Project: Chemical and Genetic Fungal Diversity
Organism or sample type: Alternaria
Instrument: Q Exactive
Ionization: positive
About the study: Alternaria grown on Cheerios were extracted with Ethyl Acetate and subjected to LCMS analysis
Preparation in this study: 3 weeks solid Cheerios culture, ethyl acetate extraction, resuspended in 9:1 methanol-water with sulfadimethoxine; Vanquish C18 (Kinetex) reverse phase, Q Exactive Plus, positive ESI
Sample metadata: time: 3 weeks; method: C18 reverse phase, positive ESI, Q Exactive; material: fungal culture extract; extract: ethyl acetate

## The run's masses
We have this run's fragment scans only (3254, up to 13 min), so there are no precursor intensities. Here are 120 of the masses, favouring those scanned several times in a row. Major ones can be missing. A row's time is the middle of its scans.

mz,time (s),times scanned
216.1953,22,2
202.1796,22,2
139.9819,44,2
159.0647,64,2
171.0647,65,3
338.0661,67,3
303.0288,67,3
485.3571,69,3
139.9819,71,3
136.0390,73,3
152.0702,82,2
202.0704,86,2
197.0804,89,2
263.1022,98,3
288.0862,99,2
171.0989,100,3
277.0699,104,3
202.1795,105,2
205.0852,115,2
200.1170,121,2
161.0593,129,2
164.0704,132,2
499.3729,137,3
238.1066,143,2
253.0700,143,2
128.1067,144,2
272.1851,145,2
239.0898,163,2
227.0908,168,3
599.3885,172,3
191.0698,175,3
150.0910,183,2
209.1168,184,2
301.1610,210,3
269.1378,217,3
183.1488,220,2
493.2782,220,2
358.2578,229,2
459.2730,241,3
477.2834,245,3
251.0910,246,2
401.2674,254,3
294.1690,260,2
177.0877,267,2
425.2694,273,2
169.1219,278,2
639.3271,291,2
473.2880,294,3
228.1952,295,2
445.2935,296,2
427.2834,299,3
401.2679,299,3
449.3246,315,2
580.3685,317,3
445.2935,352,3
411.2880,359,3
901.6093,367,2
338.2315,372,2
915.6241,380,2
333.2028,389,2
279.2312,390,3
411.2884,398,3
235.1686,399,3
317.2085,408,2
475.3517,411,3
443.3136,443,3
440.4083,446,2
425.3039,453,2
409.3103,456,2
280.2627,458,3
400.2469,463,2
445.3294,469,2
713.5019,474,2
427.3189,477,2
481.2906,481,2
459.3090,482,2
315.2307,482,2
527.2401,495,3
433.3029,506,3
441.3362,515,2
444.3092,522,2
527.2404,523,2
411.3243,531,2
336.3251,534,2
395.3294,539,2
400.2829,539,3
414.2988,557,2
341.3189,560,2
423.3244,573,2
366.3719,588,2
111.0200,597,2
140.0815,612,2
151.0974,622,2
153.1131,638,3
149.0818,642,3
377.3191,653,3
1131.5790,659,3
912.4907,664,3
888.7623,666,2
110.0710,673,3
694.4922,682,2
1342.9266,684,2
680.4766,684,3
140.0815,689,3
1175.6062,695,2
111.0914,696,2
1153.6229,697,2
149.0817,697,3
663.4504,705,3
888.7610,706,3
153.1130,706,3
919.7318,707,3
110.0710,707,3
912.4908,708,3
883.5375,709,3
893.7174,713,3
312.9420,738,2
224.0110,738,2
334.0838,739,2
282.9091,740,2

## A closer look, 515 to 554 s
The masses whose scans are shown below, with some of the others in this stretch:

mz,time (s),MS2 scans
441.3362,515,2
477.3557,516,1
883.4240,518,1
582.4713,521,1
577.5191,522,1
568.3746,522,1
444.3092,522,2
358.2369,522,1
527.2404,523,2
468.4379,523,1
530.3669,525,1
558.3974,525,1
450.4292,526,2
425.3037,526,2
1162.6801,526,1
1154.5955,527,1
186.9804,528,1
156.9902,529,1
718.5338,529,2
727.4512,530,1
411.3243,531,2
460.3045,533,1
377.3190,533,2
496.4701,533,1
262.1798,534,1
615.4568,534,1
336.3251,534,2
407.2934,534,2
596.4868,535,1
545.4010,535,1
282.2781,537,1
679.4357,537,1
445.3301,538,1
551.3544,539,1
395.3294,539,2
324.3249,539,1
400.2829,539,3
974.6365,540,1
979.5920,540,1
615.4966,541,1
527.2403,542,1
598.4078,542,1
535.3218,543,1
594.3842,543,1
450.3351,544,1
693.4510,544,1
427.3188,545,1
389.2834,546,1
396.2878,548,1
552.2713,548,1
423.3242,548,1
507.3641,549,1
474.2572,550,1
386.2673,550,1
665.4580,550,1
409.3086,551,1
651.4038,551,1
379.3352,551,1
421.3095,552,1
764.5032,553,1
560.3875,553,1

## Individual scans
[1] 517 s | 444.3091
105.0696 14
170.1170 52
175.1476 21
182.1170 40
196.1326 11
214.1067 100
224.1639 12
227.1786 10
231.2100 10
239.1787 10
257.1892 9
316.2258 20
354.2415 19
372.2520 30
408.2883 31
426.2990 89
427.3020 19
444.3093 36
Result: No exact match. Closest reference: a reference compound, CCC(C)c1c(O)c(C(=O)C2C3C(C)CC(C)CC3C=CC2C2(C)OC2C)c(O)n1C ([M+H]+ 430.2952), shifted by +14.0157 (+CH2). That gives C27H41NO4 ([M+H]+). Reads as one more CH2 (methylated form or homolog). The link is tentative.
Peak formulas, by exact mass:
444.3093 C27H42NO4+ (precursor)
426.2990 C27H40NO3+
408.2883 C27H38NO2+
372.2520 C23H34NO3+
354.2415 C23H32NO2+
316.2258 C20H30NO2+
257.1892 C18H25O+
239.1787 C18H23+
231.2100 C17H27+
227.1786 C17H23+
224.1639 C13H22NO2+
214.1067 C10H16NO4+
196.1326 C11H18NO2+
182.1170 C10H16NO2+
175.1476 C13H19+
170.1170 C9H16NO2+
105.0696 C8H9+

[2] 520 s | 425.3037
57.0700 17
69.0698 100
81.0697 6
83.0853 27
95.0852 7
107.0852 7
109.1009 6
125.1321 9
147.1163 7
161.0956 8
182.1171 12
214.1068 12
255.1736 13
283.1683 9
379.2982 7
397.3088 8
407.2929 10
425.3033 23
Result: Composition C28H41O3+; not identified further.
Peak formulas, by exact mass:
425.3033 C28H41O3+ (precursor)
407.2929 C28H39O2+
397.3088 C27H41O2+
379.2982 C27H39O+
283.1683 C19H23O2+
255.1736 C18H23O+
161.0956 C11H13O+
147.1163 C11H15+
125.1321 C9H17+
109.1009 C8H13+
107.0852 C8H11+
95.0852 C7H11+
83.0853 C6H11+
81.0697 C6H9+
69.0698 C5H9+
57.0700 C4H9+

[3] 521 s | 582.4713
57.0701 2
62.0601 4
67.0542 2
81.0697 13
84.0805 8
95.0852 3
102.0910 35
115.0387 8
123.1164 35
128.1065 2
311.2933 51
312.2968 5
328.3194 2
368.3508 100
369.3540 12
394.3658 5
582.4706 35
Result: Composition C34H64NO6+; not identified further.
Peak formulas, by exact mass:
582.4706 C34H64NO6+ (precursor)
394.3658 C25H48NO2+
368.3508 C23H46NO2+
311.2933 C20H39O2+
123.1164 C9H15+
115.0387 C5H7O3+
102.0910 C5H12NO+
84.0805 C5H10N+
81.0697 C6H9+
62.0601 C2H8NO+

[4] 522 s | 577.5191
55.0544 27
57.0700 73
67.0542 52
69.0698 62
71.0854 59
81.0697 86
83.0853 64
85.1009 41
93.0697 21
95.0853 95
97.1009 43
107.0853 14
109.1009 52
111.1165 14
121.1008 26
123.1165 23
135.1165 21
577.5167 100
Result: Composition C37H69O4+; not identified further.
Peak formulas, by exact mass:
577.5167 C37H69O4+ (precursor)
135.1165 C10H15+
123.1165 C9H15+
121.1008 C9H13+
111.1165 C8H15+
109.1009 C8H13+
107.0853 C8H11+
97.1009 C7H13+
95.0853 C7H11+
93.0697 C7H9+
85.1009 C6H13+
83.0853 C6H11+
81.0697 C6H9+
71.0854 C5H11+
69.0698 C5H9+
67.0542 C5H7+
57.0700 C4H9+
55.0544 C4H7+

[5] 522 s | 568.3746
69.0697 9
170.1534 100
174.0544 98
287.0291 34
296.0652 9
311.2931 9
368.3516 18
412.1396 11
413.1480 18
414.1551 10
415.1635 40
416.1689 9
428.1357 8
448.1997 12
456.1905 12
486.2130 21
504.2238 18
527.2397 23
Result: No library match. Formula: undetermined. By mass alone: 170.1534 C10H20NO+, 69.0697 C5H9+.

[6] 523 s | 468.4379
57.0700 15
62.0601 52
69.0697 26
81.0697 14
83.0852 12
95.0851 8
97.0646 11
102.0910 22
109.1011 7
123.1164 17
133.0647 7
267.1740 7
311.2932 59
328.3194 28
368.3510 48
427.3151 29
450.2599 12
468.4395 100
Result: Ion C29H58NO3+, likely [M+H]+ of C29H57NO3; structure open.
Peak formulas, by exact mass:
468.4395 C29H58NO3+ (precursor)
368.3510 C23H46NO2+
328.3194 C20H42NO2+
311.2932 C20H39O2+
133.0647 C9H9O+
123.1164 C9H15+
109.1011 C8H13+
102.0910 C5H12NO+
97.0646 C6H9O+
95.0851 C7H11+
83.0852 C6H11+
81.0697 C6H9+
69.0697 C5H9+
62.0601 C2H8NO+
57.0700 C4H9+
Structure candidates for C29H57NO3 [M+H]+, most likely first:
CCCCCCCCCCCCCCCCCC(=O)OCCN1C(C)(C)CC(O)CC1(C)C, p=0.49
none of these, p=0.51

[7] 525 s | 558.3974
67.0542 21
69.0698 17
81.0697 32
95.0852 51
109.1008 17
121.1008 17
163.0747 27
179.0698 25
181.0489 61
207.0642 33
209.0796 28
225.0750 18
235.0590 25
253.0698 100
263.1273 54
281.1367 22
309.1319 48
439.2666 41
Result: Ion C30H56NO8+, likely [M+NH4]+ of C30H52O8; structure open.
Peak formulas, by exact mass:
281.1367 C15H21O5+
263.1273 C15H19O4+
253.0698 C12H13O6+
235.0590 C12H11O5+
225.0750 C11H13O5+
209.0796 C11H13O4+
207.0642 C11H11O4+
181.0489 C9H9O4+
179.0698 C10H11O3+
163.0747 C10H11O2+
121.1008 C9H13+
109.1008 C8H13+
95.0852 C7H11+
81.0697 C6H9+
69.0698 C5H9+
67.0542 C5H7+

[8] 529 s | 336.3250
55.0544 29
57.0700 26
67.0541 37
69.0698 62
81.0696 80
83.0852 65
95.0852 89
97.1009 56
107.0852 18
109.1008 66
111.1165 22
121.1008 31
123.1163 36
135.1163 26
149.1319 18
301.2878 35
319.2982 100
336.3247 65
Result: Ion C22H42NO+, likely [M+H]+ of C22H41NO; structure open.
Peak formulas, by exact mass:
336.3247 C22H42NO+ (precursor)
319.2982 C22H39O+
301.2878 C22H37+
149.1319 C11H17+
135.1163 C10H15+
123.1163 C9H15+
121.1008 C9H13+
111.1165 C8H15+
109.1008 C8H13+
107.0852 C8H11+
97.1009 C7H13+
95.0852 C7H11+
83.0852 C6H11+
81.0696 C6H9+
69.0698 C5H9+
67.0541 C5H7+
57.0700 C4H9+
55.0544 C4H7+

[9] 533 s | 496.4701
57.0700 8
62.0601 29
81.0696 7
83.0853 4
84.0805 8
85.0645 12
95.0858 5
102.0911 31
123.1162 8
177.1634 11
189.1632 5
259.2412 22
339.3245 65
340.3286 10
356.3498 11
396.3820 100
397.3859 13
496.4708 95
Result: Ion C31H62NO3+, likely [M+H]+ of C31H61NO3; structure open.
Peak formulas, by exact mass:
496.4708 C31H62NO3+ (precursor)
396.3820 C25H50NO2+
339.3245 C22H43O2+
259.2412 C19H31+
189.1632 C14H21+
177.1634 C13H21+
123.1162 C9H15+
102.0911 C5H12NO+
95.0858 C7H11+
85.0645 C5H9O+
84.0805 C5H10N+
83.0853 C6H11+
81.0696 C6H9+
62.0601 C2H8NO+
57.0700 C4H9+
Structure candidates for C31H61NO3 [M+H]+, most likely first:
CCCCCCCCCCCCCCCCCCCC(=O)OCCN1C(C)(C)CC(O)CC1(C)C (in silico), p=0.15
none of these, p=0.85

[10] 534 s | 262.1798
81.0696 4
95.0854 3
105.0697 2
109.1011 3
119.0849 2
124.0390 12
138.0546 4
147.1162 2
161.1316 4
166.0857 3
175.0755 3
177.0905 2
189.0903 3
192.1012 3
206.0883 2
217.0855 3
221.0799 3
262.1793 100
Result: Ion C16H24NO2+, likely [M+H]+ of C16H23NO2; structure open.
Peak formulas, by exact mass:
262.1793 C16H24NO2+ (precursor)
192.1012 C11H14NO2+
189.0903 C12H13O2+
177.0905 C11H13O2+
175.0755 C11H11O2+
166.0857 C9H12NO2+
161.1316 C12H17+
147.1162 C11H15+
138.0546 C7H8NO2+
124.0390 C6H6NO2+
119.0849 C9H11+
109.1011 C8H13+
105.0697 C8H9+
95.0854 C7H11+
81.0696 C6H9+
Structure candidates for C16H23NO2 [M+H]+, most likely first:
deoxy-PF1140, CC1CC(C)C2c3c(ccnc3O)OC(C)C2(C)C1, p=0.05
C=CC1(C)CC(C)CC(C)C1c1c(O)cc[nH]c1=O, p=0.05
CCC1CC(CC)C2C3CC(c4c(O)[nH]c(O)c43)C12, p=0.03
none of these, p=0.87

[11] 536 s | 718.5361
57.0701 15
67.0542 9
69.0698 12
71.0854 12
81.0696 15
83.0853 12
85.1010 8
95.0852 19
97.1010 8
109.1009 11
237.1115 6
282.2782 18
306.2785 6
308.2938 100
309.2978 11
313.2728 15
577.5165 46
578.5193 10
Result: Fragments are those of a phosphatidylethanolamine. Mass fits PE 34:1, C39H76NO8P, as [M+H]+. Sum composition; the individual chains are not resolved.
Peak formulas, by exact mass:
577.5165 C37H69O4+
313.2728 C19H37O3+
308.2938 C20H38NO+
306.2785 C20H36NO+
282.2782 C18H36NO+
237.1115 C13H17O4+
109.1009 C8H13+
97.1010 C7H13+
95.0852 C7H11+
85.1010 C6H13+
83.0853 C6H11+
81.0696 C6H9+
71.0854 C5H11+
69.0698 C5H9+
67.0542 C5H7+
57.0701 C4H9+

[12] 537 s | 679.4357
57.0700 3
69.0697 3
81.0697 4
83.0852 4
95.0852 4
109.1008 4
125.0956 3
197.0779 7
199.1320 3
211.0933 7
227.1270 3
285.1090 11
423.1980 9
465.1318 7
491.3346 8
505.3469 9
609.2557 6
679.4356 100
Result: Best ion formula, uncertain: C36H64NaO10+.
Peak formulas, by exact mass:
679.4356 C36H64NaO10+ (precursor)
505.3469 C28H50NaO6+
423.1980 C20H32NaO8+
227.1270 C12H19O4+
211.0933 C9H16NaO4+
199.1320 C11H19O3+
197.0779 C8H14NaO4+
125.0956 C8H13O+
109.1008 C8H13+
95.0852 C7H11+
83.0852 C6H11+
81.0697 C6H9+
69.0697 C5H9+
57.0700 C4H9+

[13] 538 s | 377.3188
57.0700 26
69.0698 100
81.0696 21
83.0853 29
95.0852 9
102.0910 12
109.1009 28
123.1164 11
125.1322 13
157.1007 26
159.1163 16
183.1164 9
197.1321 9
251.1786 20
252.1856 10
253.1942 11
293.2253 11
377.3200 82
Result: Composition C28H41+; not identified further.
Peak formulas, by exact mass:
377.3200 C28H41+ (precursor)
293.2253 C22H29+
253.1942 C19H25+
252.1856 C19H24+•
251.1786 C19H23+
197.1321 C15H17+
183.1164 C14H15+
159.1163 C12H15+
157.1007 C12H13+
125.1322 C9H17+
123.1164 C9H15+
109.1009 C8H13+
95.0852 C7H11+
83.0853 C6H11+
81.0696 C6H9+
69.0698 C5H9+
57.0700 C4H9+

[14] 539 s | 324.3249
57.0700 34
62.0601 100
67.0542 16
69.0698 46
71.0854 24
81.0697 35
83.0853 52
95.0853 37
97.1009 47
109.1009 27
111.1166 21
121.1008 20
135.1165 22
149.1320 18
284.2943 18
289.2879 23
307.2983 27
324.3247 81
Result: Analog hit: FA 18:1 amide | [M+H]+ | delta +42.0470 | +C3H6. Ion C21H42NO+, neutral C21H41NO. Suggests C3H6 more (longer chain). Treat the relationship as a lead only.
Peak formulas, by exact mass:
324.3247 C21H42NO+ (precursor)
307.2983 C21H39O+
289.2879 C21H37+
149.1320 C11H17+
135.1165 C10H15+
121.1008 C9H13+
111.1166 C8H15+
109.1009 C8H13+
97.1009 C7H13+
95.0853 C7H11+
83.0853 C6H11+
81.0697 C6H9+
71.0854 C5H11+
69.0698 C5H9+
67.0542 C5H7+
57.0700 C4H9+

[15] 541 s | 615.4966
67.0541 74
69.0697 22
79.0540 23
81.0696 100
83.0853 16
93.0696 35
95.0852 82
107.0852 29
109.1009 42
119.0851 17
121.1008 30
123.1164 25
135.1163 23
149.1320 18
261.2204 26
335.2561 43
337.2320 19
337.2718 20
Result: Composition C39H67O5+; not identified further.
Peak formulas, by exact mass:
337.2718 C21H37O3+
335.2561 C21H35O3+
261.2204 C18H29O+
149.1320 C11H17+
135.1163 C10H15+
123.1164 C9H15+
121.1008 C9H13+
119.0851 C9H11+
109.1009 C8H13+
107.0852 C8H11+
95.0852 C7H11+
93.0696 C7H9+
83.0853 C6H11+
81.0696 C6H9+
79.0540 C6H7+
69.0697 C5H9+
67.0541 C5H7+

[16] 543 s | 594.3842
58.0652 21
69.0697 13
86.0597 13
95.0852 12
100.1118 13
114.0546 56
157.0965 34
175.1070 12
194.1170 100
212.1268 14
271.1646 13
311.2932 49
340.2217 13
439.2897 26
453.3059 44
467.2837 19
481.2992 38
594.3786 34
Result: Ion C30H52N5O7+, likely [M+H]+ of C30H51N5O7; structure open. Class: Peptidomimetics.
Peak formulas, by exact mass:
594.3786 C30H52N5O7+ (precursor)
481.2992 C24H41N4O6+
467.2837 C23H39N4O6+
453.3059 C23H41N4O5+
439.2897 C22H39N4O5+
340.2217 C17H30N3O4+
311.2932 C20H39O2+
271.1646 C13H23N2O4+
212.1268 C11H18NO3+
194.1170 C11H16NO2+
175.1070 C7H15N2O3+
157.0965 C7H13N2O2+
114.0546 C5H8NO2+
100.1118 C6H14N+
95.0852 C7H11+
86.0597 C4H8NO+
69.0697 C5H9+
58.0652 C3H8N+

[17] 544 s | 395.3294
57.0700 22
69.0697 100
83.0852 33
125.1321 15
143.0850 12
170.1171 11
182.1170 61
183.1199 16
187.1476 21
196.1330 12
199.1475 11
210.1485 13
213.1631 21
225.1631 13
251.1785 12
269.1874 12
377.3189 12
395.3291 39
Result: Composition C28H43O+; not identified further.
Peak formulas, by exact mass:
395.3291 C28H43O+ (precursor)
377.3189 C28H41+
251.1785 C19H23+
225.1631 C17H21+
213.1631 C16H21+
199.1475 C15H19+
187.1476 C14H19+
143.0850 C11H11+
125.1321 C9H17+
83.0852 C6H11+
69.0697 C5H9+
57.0700 C4H9+
Structure candidates for C28H42O [M+H]+, most likely first:
CC(C)C(C)C=CC(C)C1CC=C2C3=C(CCC21C)C1(C)CCC(O)CC1=CC3, p=0.31
none of these, p=0.69

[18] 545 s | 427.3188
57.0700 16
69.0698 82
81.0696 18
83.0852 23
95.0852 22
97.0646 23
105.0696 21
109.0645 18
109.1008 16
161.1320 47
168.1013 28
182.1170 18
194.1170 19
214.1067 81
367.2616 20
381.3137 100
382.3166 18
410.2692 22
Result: Composition C28H43O3+; not identified further.
Peak formulas, by exact mass:
381.3137 C27H41O+
367.2616 C25H35O2+
161.1320 C12H17+
109.1008 C8H13+
109.0645 C7H9O+
105.0696 C8H9+
97.0646 C6H9O+
95.0852 C7H11+
83.0852 C6H11+
81.0696 C6H9+
69.0698 C5H9+
57.0700 C4H9+

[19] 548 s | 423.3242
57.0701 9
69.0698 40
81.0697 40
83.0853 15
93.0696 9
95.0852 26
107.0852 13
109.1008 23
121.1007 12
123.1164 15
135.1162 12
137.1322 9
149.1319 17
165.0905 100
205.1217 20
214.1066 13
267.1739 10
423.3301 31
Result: Composition C29H43O2+; not identified further.
Peak formulas, by exact mass:
267.1739 C19H23O+
205.1217 C13H17O2+
165.0905 C10H13O2+
149.1319 C11H17+
137.1322 C10H17+
135.1162 C10H15+
123.1164 C9H15+
121.1007 C9H13+
109.1008 C8H13+
107.0852 C8H11+
95.0852 C7H11+
93.0696 C7H9+
83.0853 C6H11+
81.0697 C6H9+
69.0698 C5H9+
57.0701 C4H9+

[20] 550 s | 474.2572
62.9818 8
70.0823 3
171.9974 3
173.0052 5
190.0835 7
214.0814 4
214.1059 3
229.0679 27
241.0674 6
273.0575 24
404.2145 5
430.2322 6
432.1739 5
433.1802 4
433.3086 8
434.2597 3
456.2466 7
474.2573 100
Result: Best ion formula, uncertain: C21H42NNaO7P+. This spectrum alone may not be enough to confirm it.

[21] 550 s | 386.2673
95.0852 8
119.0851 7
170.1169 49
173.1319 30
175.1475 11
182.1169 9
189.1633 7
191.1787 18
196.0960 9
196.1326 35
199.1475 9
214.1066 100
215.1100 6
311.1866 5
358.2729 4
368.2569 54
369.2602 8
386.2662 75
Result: Ion C24H36NO3+, likely [M+H]+ of C24H35NO3; structure open.
Peak formulas, by exact mass:
386.2662 C24H36NO3+ (precursor)
368.2569 C24H34NO2+
358.2729 C23H36NO2+
199.1475 C15H19+
196.1326 C11H18NO2+
196.0960 C10H14NO3+
191.1787 C14H23+
189.1633 C14H21+
182.1169 C10H16NO2+
175.1475 C13H19+
173.1319 C13H17+
170.1169 C9H16NO2+
119.0851 C9H11+
95.0852 C7H11+

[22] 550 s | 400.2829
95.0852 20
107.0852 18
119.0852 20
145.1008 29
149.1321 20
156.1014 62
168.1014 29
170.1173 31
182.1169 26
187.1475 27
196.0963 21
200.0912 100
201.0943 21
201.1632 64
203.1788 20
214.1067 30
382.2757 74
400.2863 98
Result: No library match. Formula: undetermined. By mass alone: 170.1173 C9H16NO2+, 156.1014 C8H14NO2+, 149.1321 C11H17+, 145.1008 C11H13+, 119.0852 C9H11+, 107.0852 C8H11+, 95.0852 C7H11+.

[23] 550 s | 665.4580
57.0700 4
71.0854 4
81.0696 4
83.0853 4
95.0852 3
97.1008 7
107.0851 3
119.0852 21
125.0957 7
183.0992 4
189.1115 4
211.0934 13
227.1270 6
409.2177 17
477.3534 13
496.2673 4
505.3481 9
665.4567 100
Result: Best ion formula, uncertain: C36H66NaO9+.
Peak formulas, by exact mass:
665.4567 C36H66NaO9+ (precursor)
505.3481 C28H50NaO6+
477.3534 C27H50NaO5+
409.2177 C20H34NaO7+
227.1270 C12H19O4+
211.0934 C9H16NaO4+
189.1115 C9H17O4+
183.0992 C8H16NaO3+
125.0957 C8H13O+
119.0852 C9H11+
107.0851 C8H11+
97.1008 C7H13+
95.0852 C7H11+
83.0853 C6H11+
81.0696 C6H9+
71.0854 C5H11+
57.0700 C4H9+

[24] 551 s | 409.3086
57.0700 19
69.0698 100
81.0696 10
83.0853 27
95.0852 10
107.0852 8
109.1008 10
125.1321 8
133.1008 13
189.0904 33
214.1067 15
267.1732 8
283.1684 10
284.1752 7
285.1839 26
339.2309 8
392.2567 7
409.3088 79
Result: Ion C28H41O2+, likely [M+H]+ of C28H40O2; structure open.
Peak formulas, by exact mass:
409.3088 C28H41O2+ (precursor)
339.2309 C23H31O2+
285.1839 C19H25O2+
283.1684 C19H23O2+
267.1732 C19H23O+
189.0904 C12H13O2+
133.1008 C10H13+
125.1321 C9H17+
109.1008 C8H13+
107.0852 C8H11+
95.0852 C7H11+
83.0853 C6H11+
81.0696 C6H9+
69.0698 C5H9+
57.0700 C4H9+
Structure candidates for C28H40O2 [M+H]+, most likely first:
ganodesterone, CC(C)C(C)C=CC(C)C1CCC2C3=CC(=O)C4=CC(=O)CCC4(C)C3CCC21C, p=0.14
CC(C)C(C)C=CC(C)C1CCC2C3=C(CCC21C)C1(C)CCC(=O)CC1=CC3=O (in silico), p=0.10
none of these, p=0.76

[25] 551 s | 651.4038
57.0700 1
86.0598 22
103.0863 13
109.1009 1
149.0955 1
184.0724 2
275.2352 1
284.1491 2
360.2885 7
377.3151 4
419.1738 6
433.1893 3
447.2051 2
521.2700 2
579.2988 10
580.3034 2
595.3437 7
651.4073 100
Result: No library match. Formula: undetermined. By mass alone: 149.0955 C10H13O+, 109.1009 C8H13+, 103.0863 C4H11N2O+, 86.0598 C4H8NO+, 57.0700 C4H9+.

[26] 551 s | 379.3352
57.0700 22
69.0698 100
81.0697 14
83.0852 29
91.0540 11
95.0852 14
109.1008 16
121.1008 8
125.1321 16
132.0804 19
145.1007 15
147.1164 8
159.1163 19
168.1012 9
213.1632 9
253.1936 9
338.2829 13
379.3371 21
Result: Composition C28H43+; not identified further. Class: Steroids and steroid derivatives.
Peak formulas, by exact mass:
379.3371 C28H43+ (precursor)
253.1936 C19H25+
213.1632 C16H21+
159.1163 C12H15+
147.1164 C11H15+
145.1007 C11H13+
125.1321 C9H17+
121.1008 C9H13+
109.1008 C8H13+
95.0852 C7H11+
91.0540 C7H7+
83.0852 C6H11+
81.0697 C6H9+
69.0698 C5H9+
57.0700 C4H9+
Structure candidates, most likely first:
Ergosterol, CC(C)C(C)C=CC(C)C1CCC2C3=CC=C4CC(O)CCC4(C)C3CCC21C as [M+H-H2O]+, p=0.26
CC(C)C(C)C=CC(C)C1CCC2C3C(O)C=C4CC(O)CCC4(C)C3CCC12C as [M+H-2H2O]+, p=0.08
CC1=C(C=CC2=CCCC3(C)C2CCC3C(C)C=CC(C)C(C)C)CC(O)CC1 as [M+H-H2O]+, p=0.04
ergosta-7,22-diene-3beta,6beta-diol, CC(C)C(C)C=CC(C)C1CCC2C3=CC(O)C4CC(O)CCC4(C)C3CCC21C as [M+H-2H2O]+, p=0.03
none of these, p=0.59

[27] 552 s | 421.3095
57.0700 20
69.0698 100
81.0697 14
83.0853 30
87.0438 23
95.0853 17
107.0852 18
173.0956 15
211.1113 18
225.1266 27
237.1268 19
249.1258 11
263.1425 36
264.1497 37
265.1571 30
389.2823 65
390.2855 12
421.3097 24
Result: Best ion formula, uncertain: C29H41O2+.
Peak formulas, by exact mass:
421.3097 C29H41O2+ (precursor)
389.2823 C28H37O+
265.1571 C19H21O+
264.1497 C19H20O+•
263.1425 C19H19O+
249.1258 C18H17O+
237.1268 C17H17O+
225.1266 C16H17O+
211.1113 C15H15O+
173.0956 C12H13O+
107.0852 C8H11+
95.0853 C7H11+
87.0438 C4H7O2+
83.0853 C6H11+
81.0697 C6H9+
69.0698 C5H9+
57.0700 C4H9+

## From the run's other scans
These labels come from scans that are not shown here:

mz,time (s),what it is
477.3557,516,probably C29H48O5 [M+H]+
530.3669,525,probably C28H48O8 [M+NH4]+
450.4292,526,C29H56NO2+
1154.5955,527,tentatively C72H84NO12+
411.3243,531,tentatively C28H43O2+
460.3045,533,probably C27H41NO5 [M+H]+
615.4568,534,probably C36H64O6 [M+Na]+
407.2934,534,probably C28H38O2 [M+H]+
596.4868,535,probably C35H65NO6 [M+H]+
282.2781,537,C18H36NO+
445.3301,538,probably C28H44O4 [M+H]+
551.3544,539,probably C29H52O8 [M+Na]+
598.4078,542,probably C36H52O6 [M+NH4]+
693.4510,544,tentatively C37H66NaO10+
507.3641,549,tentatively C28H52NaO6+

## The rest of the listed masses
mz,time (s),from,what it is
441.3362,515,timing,probably [M+H-2H2O]+ of the molecule that gives 477.3557 (C29H48O5)
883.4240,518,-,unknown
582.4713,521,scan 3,C34H64NO6+
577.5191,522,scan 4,C37H69O4+
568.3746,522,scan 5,unknown
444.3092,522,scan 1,probably C27H41NO4 [M+H]+
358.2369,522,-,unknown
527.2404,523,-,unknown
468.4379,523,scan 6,probably C29H57NO3 [M+H]+
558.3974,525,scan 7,probably C30H52O8 [M+NH4]+
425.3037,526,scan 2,C28H41O3+
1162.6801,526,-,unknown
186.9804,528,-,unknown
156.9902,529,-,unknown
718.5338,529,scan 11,"PE 34:1, C39H76NO8P [M+H]+"
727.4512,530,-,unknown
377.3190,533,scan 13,C28H41+
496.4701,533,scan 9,probably C31H61NO3 [M+H]+
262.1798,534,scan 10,probably C16H23NO2 [M+H]+
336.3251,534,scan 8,probably C22H41NO [M+H]+
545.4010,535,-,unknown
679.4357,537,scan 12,tentatively C36H64NaO10+
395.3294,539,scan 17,C28H43O+
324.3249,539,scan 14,probably C21H41NO [M+H]+
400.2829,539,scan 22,unknown
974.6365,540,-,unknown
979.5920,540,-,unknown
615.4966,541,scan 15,C39H67O5+
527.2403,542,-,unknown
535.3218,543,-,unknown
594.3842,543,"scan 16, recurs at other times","probably C30H51N5O7 [M+H]+ (perhaps background, or a peak's tail)"
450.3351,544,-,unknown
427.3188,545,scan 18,C28H43O3+
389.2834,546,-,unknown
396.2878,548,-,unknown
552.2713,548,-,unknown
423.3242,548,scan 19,C29H43O2+
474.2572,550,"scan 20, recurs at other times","tentatively C21H42NNaO7P+ (perhaps background, or a peak's tail)"
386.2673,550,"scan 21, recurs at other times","probably C24H35NO3 [M+H]+ (perhaps background, or a peak's tail)"
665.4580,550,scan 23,tentatively C36H66NaO9+
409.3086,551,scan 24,probably C28H40O2 [M+H]+
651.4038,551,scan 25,unknown
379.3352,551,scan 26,C28H43+
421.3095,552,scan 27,tentatively C29H41O2+
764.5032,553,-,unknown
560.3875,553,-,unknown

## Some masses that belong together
- At 516 s, 2 masses probably come from one molecule, C29H48O5: 477.3557 [M+H]+ and 441.3362 [M+H-2H2O]+.